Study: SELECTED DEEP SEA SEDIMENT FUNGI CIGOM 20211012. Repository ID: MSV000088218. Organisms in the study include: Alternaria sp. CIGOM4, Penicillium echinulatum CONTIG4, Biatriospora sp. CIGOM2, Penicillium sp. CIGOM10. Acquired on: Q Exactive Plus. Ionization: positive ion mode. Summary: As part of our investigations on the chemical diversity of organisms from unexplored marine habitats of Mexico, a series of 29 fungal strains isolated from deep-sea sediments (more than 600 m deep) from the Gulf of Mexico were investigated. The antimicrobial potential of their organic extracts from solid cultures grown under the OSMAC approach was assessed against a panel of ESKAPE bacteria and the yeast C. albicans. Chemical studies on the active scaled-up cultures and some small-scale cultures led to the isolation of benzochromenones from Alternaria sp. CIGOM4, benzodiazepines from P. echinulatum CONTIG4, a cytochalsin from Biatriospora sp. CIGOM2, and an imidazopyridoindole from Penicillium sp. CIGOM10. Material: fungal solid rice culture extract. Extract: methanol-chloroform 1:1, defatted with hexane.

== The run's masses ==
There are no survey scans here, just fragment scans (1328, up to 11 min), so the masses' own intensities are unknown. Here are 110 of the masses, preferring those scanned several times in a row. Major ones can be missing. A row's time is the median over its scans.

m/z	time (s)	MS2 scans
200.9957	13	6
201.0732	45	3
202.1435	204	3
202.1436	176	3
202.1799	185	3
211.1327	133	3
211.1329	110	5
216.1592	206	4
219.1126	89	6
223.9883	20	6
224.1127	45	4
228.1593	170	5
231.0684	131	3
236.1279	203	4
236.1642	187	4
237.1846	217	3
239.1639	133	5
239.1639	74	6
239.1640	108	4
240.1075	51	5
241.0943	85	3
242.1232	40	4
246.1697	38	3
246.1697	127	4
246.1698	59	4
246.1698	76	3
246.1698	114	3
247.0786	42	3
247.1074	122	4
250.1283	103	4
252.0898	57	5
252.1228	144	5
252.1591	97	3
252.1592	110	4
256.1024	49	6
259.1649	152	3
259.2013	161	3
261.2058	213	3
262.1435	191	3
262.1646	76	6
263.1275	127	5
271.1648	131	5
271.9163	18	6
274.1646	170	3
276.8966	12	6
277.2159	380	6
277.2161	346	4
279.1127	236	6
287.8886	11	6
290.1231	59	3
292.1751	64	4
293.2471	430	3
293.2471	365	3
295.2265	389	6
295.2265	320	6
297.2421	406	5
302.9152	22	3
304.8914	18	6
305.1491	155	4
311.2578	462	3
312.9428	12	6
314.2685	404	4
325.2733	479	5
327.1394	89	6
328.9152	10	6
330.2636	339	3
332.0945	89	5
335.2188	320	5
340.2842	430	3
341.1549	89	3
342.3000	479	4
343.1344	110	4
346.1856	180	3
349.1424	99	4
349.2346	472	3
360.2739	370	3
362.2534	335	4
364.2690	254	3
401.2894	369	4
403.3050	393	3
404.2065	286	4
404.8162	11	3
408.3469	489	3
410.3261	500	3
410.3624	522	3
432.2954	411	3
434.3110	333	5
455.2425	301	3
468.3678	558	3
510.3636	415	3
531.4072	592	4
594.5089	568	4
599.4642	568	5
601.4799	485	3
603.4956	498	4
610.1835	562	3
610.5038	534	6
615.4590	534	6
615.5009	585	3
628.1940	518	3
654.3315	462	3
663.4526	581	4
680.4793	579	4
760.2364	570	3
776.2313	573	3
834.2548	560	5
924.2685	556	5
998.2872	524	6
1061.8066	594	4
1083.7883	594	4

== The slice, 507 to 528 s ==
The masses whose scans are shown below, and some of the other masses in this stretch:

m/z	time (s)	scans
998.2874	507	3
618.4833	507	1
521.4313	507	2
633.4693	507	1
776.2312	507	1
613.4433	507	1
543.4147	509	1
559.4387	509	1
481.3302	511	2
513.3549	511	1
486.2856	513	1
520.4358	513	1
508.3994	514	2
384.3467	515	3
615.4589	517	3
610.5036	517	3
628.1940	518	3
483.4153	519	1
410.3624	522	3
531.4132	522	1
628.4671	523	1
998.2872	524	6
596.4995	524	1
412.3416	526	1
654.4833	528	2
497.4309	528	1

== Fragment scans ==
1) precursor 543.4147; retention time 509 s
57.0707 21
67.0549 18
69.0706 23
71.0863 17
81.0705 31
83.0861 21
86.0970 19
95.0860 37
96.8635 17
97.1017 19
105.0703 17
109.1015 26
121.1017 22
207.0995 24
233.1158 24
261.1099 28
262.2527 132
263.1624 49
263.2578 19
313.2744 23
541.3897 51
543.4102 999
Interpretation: Fragments with one fitting formula: 109.1015 C8H13+, 105.0703 C8H9+, 97.1017 C7H13+, 95.0860 C7H11+, 86.0970 C5H12N+, 83.0861 C6H11+. No confident formula. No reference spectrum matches.

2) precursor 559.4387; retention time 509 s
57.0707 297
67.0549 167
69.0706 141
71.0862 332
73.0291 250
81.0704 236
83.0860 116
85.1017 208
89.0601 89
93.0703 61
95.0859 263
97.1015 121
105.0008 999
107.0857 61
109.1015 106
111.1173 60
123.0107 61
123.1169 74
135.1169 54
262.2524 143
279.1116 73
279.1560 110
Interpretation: Tentative composition C32H63O5S+. Likely class: Carboxylic acids and derivatives. This scan alone may not settle the call.
Annotated peaks: 57.0707 C4H9+ | 67.0549 C5H7+ | 69.0706 C5H9+ | 71.0862 C5H11+ | 73.0291 C3H5O2+ | 81.0704 C6H9+ | 83.0860 C6H11+ | 85.1017 C6H13+ | 93.0703 C7H9+ | 95.0859 C7H11+ | 97.1015 C7H13+ | 105.0008 C3H5O2S+ | 107.0857 C8H11+ | 109.1015 C8H13+ | 111.1173 C8H15+ | 123.0107 C3H7O3S+ | 123.1169 C9H15+

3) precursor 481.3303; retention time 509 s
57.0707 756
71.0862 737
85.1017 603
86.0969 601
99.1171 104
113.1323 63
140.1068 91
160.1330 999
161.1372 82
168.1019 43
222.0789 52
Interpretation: Fragments with one fitting formula: 160.1330 C8H18NO2+, 140.1068 C8H14NO+, 113.1323 C8H17+, 99.1171 C7H15+, 86.0969 C5H12N+, 85.1017 C6H13+. No confident formula. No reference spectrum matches.

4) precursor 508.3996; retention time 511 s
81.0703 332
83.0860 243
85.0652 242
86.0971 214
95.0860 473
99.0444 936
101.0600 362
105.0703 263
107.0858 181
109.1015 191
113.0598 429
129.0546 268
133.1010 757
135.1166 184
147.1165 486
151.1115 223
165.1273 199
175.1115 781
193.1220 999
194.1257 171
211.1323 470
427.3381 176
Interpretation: Tentative composition C30H54NO5+.
Annotated peaks: 81.0703 C6H9+ | 83.0860 C6H11+ | 85.0652 C5H9O+ | 95.0860 C7H11+ | 99.0444 C5H7O2+ | 101.0600 C5H9O2+ | 105.0703 C8H9+ | 107.0858 C8H11+ | 109.1015 C8H13+ | 113.0598 C6H9O2+ | 129.0546 C6H9O3+ | 133.1010 C10H13+ | 147.1165 C11H15+ | 151.1115 C10H15O+ | 165.1273 C11H17O+ | 175.1115 C12H15O+ | 193.1220 C12H17O2+ | 211.1323 C12H19O3+

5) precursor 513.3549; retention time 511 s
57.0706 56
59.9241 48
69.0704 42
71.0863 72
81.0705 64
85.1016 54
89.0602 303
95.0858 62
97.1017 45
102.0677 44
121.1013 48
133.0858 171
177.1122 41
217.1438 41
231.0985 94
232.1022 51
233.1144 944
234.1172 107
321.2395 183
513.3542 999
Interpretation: Fragments with one fitting formula: 133.0858 C6H13O3+, 95.0858 C7H11+, 89.0602 C4H9O2+, 85.1016 C6H13+. No confident formula. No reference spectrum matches.

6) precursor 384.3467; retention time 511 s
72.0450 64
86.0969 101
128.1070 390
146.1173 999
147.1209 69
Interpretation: Ion C23H46NO3+, likely [M+H]+ of C23H45NO3; structure open. Likely class: Fatty Acyls.
Annotated peaks: 72.0450 C3H6NO+ | 86.0969 C5H12N+ | 128.1070 C7H14NO+ | 146.1173 C7H16NO2+

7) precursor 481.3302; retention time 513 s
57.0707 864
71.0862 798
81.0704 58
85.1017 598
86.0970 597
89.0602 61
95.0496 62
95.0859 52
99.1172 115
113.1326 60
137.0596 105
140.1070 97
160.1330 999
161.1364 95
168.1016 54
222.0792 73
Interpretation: Fragments with one fitting formula: 160.1330 C8H18NO2+, 140.1070 C8H14NO+, 113.1326 C8H17+, 99.1172 C7H15+, 95.0859 C7H11+, 95.0496 C6H7O+, 89.0602 C4H9O2+, 86.0970 C5H12N+, 85.1017 C6H13+, 81.0704 C6H9+. No confident formula. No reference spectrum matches.

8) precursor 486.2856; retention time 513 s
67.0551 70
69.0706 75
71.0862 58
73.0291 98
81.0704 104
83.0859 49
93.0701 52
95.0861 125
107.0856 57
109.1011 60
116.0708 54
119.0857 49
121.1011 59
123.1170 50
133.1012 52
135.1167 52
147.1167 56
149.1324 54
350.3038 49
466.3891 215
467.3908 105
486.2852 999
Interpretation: Fragments with one fitting formula: 149.1324 C11H17+, 147.1167 C11H15+, 133.1012 C10H13+, 123.1170 C9H15+, 119.0857 C9H11+, 116.0708 C5H10NO2+, 109.1011 C8H13+, 107.0856 C8H11+, 95.0861 C7H11+, 93.0701 C7H9+, 83.0859 C6H11+, 81.0704 C6H9+. No confident formula. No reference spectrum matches.

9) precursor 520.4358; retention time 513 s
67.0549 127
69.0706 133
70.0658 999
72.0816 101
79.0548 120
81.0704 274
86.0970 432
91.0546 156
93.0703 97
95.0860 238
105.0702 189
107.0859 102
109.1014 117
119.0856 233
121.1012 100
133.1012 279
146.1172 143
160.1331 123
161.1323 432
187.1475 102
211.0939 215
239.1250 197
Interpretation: Tentative composition C32H58NO4+. The call may need more than this one scan.
Annotated peaks: 67.0549 C5H7+ | 69.0706 C5H9+ | 70.0658 C4H8N+ | 72.0816 C4H10N+ | 79.0548 C6H7+ | 81.0704 C6H9+ | 86.0970 C5H12N+ | 91.0546 C7H7+ | 93.0703 C7H9+ | 95.0860 C7H11+ | 105.0702 C8H9+ | 107.0859 C8H11+ | 109.1014 C8H13+ | 119.0856 C9H11+ | 133.1012 C10H13+ | 146.1172 C7H16NO2+ | 160.1331 C8H18NO2+ | 161.1323 C12H17+ | 187.1475 C14H19+

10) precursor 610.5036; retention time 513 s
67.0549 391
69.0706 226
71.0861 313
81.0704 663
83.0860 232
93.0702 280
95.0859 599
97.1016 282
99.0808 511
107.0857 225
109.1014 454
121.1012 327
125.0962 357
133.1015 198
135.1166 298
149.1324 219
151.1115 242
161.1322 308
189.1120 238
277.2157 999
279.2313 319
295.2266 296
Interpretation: Ion C36H68NO6+, likely [M+NH4]+ of C36H64O6; structure open.
Annotated peaks: 67.0549 C5H7+ | 69.0706 C5H9+ | 71.0861 C5H11+ | 81.0704 C6H9+ | 83.0860 C6H11+ | 93.0702 C7H9+ | 95.0859 C7H11+ | 97.1016 C7H13+ | 99.0808 C6H11O+ | 107.0857 C8H11+ | 109.1014 C8H13+ | 125.0962 C8H13O+ | 133.1015 C10H13+ | 149.1324 C11H17+ | 151.1115 C10H15O+ | 161.1322 C12H17+ | 189.1120 C9H17O4+ | 277.2157 C18H29O2+ | 279.2313 C18H31O2+ | 295.2266 C18H31O3+

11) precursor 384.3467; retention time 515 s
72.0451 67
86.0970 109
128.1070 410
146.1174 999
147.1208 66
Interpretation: Ion C23H46NO3+, likely [M+H]+ of C23H45NO3; structure open. Likely class: Fatty Acyls.
Annotated peaks: 72.0451 C3H6NO+ | 86.0970 C5H12N+ | 128.1070 C7H14NO+ | 146.1174 C7H16NO2+

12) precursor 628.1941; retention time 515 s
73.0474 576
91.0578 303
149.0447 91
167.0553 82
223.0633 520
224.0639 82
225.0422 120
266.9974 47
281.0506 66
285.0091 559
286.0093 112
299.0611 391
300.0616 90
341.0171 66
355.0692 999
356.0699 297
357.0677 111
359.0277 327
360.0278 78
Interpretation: Reads as siloxane background ion.

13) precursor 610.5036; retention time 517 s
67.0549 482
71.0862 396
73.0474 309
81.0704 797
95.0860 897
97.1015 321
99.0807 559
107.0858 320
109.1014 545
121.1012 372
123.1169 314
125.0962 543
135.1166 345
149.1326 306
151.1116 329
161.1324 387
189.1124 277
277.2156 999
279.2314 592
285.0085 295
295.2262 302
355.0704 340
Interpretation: Ion C36H68NO6+, likely [M+NH4]+ of C36H64O6; structure open. This scan alone may not settle the call.
Annotated peaks: 67.0549 C5H7+ | 71.0862 C5H11+ | 81.0704 C6H9+ | 95.0860 C7H11+ | 97.1015 C7H13+ | 99.0807 C6H11O+ | 107.0858 C8H11+ | 109.1014 C8H13+ | 123.1169 C9H15+ | 125.0962 C8H13O+ | 149.1326 C11H17+ | 151.1116 C10H15O+ | 161.1324 C12H17+ | 189.1124 C9H17O4+ | 277.2156 C18H29O2+ | 279.2314 C18H31O2+

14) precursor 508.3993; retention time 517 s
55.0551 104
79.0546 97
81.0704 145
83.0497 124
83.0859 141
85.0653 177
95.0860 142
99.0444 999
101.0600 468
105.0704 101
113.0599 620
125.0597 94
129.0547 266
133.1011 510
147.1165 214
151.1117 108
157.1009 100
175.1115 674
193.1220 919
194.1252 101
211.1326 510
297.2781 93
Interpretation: Tentative composition C30H54NO5+.
Annotated peaks: 55.0551 C4H7+ | 79.0546 C6H7+ | 81.0704 C6H9+ | 83.0497 C5H7O+ | 83.0859 C6H11+ | 85.0653 C5H9O+ | 95.0860 C7H11+ | 99.0444 C5H7O2+ | 101.0600 C5H9O2+ | 105.0704 C8H9+ | 113.0599 C6H9O2+ | 125.0597 C7H9O2+ | 129.0547 C6H9O3+ | 133.1011 C10H13+ | 147.1165 C11H15+ | 151.1117 C10H15O+ | 157.1009 C12H13+ | 175.1115 C12H15O+ | 193.1220 C12H17O2+ | 211.1326 C12H19O3+

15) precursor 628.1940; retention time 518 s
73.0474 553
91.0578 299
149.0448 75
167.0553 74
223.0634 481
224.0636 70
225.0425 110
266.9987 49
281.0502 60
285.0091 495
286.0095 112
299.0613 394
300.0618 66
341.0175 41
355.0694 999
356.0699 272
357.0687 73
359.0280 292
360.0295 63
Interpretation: Reads as siloxane background ion.

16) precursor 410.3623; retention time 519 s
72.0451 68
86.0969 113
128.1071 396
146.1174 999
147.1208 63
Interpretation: Ion C25H48NO3+, likely [M+H]+ of C25H47NO3; structure open. Likely class: Fatty Acyls.
Annotated peaks: 72.0451 C3H6NO+ | 86.0969 C5H12N+ | 128.1071 C7H14NO+ | 146.1174 C7H16NO2+

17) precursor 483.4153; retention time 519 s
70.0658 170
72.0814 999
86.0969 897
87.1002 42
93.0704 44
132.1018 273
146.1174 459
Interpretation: The ion is C28H55N2O4+. Likely class: Carboxylic acids and derivatives.
Annotated peaks: 70.0658 C4H8N+ | 72.0814 C4H10N+ | 86.0969 C5H12N+ | 93.0704 C7H9+ | 132.1018 C6H14NO2+ | 146.1174 C7H16NO2+

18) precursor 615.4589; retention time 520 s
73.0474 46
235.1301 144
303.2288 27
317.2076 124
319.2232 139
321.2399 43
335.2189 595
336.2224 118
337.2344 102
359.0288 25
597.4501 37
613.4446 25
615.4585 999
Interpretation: Appears at about the same time as scan 10, and the two masses fit one molecule, C36H64O6, as [M+NH4]+ there and [M+Na]+ here. That would make the ion C36H64NaO6+.
Annotated peaks: 235.1301 C12H20NaO3+ | 321.2399 C18H34NaO3+ | 335.2189 C18H32NaO4+ | 597.4501 C36H62NaO5+ (loss of H2O) | 615.4585 C36H64NaO6+ (precursor)

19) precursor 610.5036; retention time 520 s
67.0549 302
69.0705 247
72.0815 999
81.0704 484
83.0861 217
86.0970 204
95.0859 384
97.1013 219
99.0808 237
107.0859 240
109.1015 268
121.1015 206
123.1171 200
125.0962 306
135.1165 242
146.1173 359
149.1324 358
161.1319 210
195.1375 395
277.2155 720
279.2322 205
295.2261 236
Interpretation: Tentative composition C36H68NO6+.
Annotated peaks: 67.0549 C5H7+ | 69.0705 C5H9+ | 81.0704 C6H9+ | 83.0861 C6H11+ | 95.0859 C7H11+ | 97.1013 C7H13+ | 99.0808 C6H11O+ | 107.0859 C8H11+ | 109.1015 C8H13+ | 123.1171 C9H15+ | 125.0962 C8H13O+ | 149.1324 C11H17+ | 161.1319 C12H17+ | 195.1375 C12H19O2+ | 279.2322 C18H31O2+

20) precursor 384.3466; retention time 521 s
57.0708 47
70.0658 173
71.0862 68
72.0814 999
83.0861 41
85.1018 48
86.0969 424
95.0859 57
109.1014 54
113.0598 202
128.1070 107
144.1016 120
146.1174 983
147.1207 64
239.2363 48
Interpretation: [M+H]+ of C23H45NO3; a weak lead is 2-(octadecanoylamino)pentanoic acid, CCCCCCCCCCCCCCCCCC(=O)NC(CCC)C(=O)O or something close to it.
Chance of each structure for C23H45NO3 [M+H]+: 2-(octadecanoylamino)pentanoic acid, CCCCCCCCCCCCCCCCCC(=O)NC(CCC)C(=O)O: 26% | 2-(heptadecanoylamino)-4-methylpentanoic acid, CCCCCCCCCCCCCCCCC(=O)NC(CC(C)C)C(=O)O (in silico): 8% | not listed: 66%
Annotated peaks: 57.0708 C4H9+ | 70.0658 C4H8N+ | 71.0862 C5H11+ | 72.0814 C4H10N+ | 83.0861 C6H11+ | 85.1018 C6H13+ | 86.0969 C5H12N+ | 95.0859 C7H11+ | 109.1014 C8H13+ | 113.0598 C6H9O2+ | 128.1070 C7H14NO+ | 144.1016 C7H14NO2+ | 146.1174 C7H16NO2+

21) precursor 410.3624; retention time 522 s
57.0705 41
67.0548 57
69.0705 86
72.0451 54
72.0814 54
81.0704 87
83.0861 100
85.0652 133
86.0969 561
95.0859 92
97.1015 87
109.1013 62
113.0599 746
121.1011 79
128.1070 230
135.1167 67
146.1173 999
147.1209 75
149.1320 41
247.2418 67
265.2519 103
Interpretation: Ion C25H48NO3+, likely [M+H]+ of C25H47NO3; structure open.
Annotated peaks: 57.0705 C4H9+ | 67.0548 C5H7+ | 69.0705 C5H9+ | 72.0451 C3H6NO+ | 72.0814 C4H10N+ | 81.0704 C6H9+ | 83.0861 C6H11+ | 85.0652 C5H9O+ | 86.0969 C5H12N+ | 95.0859 C7H11+ | 97.1015 C7H13+ | 109.1013 C8H13+ | 113.0599 C6H9O2+ | 128.1070 C7H14NO+ | 146.1173 C7H16NO2+ | 149.1320 C11H17+ | 247.2418 C18H31+

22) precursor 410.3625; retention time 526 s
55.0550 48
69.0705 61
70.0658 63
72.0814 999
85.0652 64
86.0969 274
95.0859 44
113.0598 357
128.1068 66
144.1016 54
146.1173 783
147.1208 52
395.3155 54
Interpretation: Ion C25H48NO3+, likely [M+H]+ of C25H47NO3; structure open.
Annotated peaks: 55.0550 C4H7+ | 69.0705 C5H9+ | 70.0658 C4H8N+ | 72.0814 C4H10N+ | 85.0652 C5H9O+ | 86.0969 C5H12N+ | 95.0859 C7H11+ | 113.0598 C6H9O2+ | 128.1068 C7H14NO+ | 144.1016 C7H14NO2+ | 146.1173 C7H16NO2+

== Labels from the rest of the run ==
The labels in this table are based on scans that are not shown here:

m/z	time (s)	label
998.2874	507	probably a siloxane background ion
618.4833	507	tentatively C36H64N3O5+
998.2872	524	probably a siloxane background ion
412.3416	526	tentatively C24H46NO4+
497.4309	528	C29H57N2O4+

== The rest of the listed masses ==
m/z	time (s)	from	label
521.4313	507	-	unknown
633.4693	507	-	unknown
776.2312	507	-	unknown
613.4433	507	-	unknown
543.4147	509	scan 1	unknown
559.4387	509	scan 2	tentatively C32H63O5S+
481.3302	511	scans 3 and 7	unknown
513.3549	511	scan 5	unknown
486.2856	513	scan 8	unknown
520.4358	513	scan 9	tentatively C32H58NO4+
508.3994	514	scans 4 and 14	tentatively C30H54NO5+
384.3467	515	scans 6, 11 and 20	tentatively 2-(octadecanoylamino)pentanoic acid or an isomer, C23H45NO3 [M+H]+
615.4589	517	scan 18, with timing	probably [M+Na]+ of the molecule that gives 610.5036 (C36H64O6)
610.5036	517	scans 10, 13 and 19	probably C36H64O6 [M+NH4]+
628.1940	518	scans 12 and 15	probably a siloxane background ion
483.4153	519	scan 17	C28H55N2O4+
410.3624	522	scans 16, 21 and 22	probably C25H47NO3 [M+H]+
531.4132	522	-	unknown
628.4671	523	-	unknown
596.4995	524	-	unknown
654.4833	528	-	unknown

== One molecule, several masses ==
- At 517 s, 2 masses probably come from one molecule, C36H64O6: 610.5036 [M+NH4]+ and 615.4589 [M+Na]+.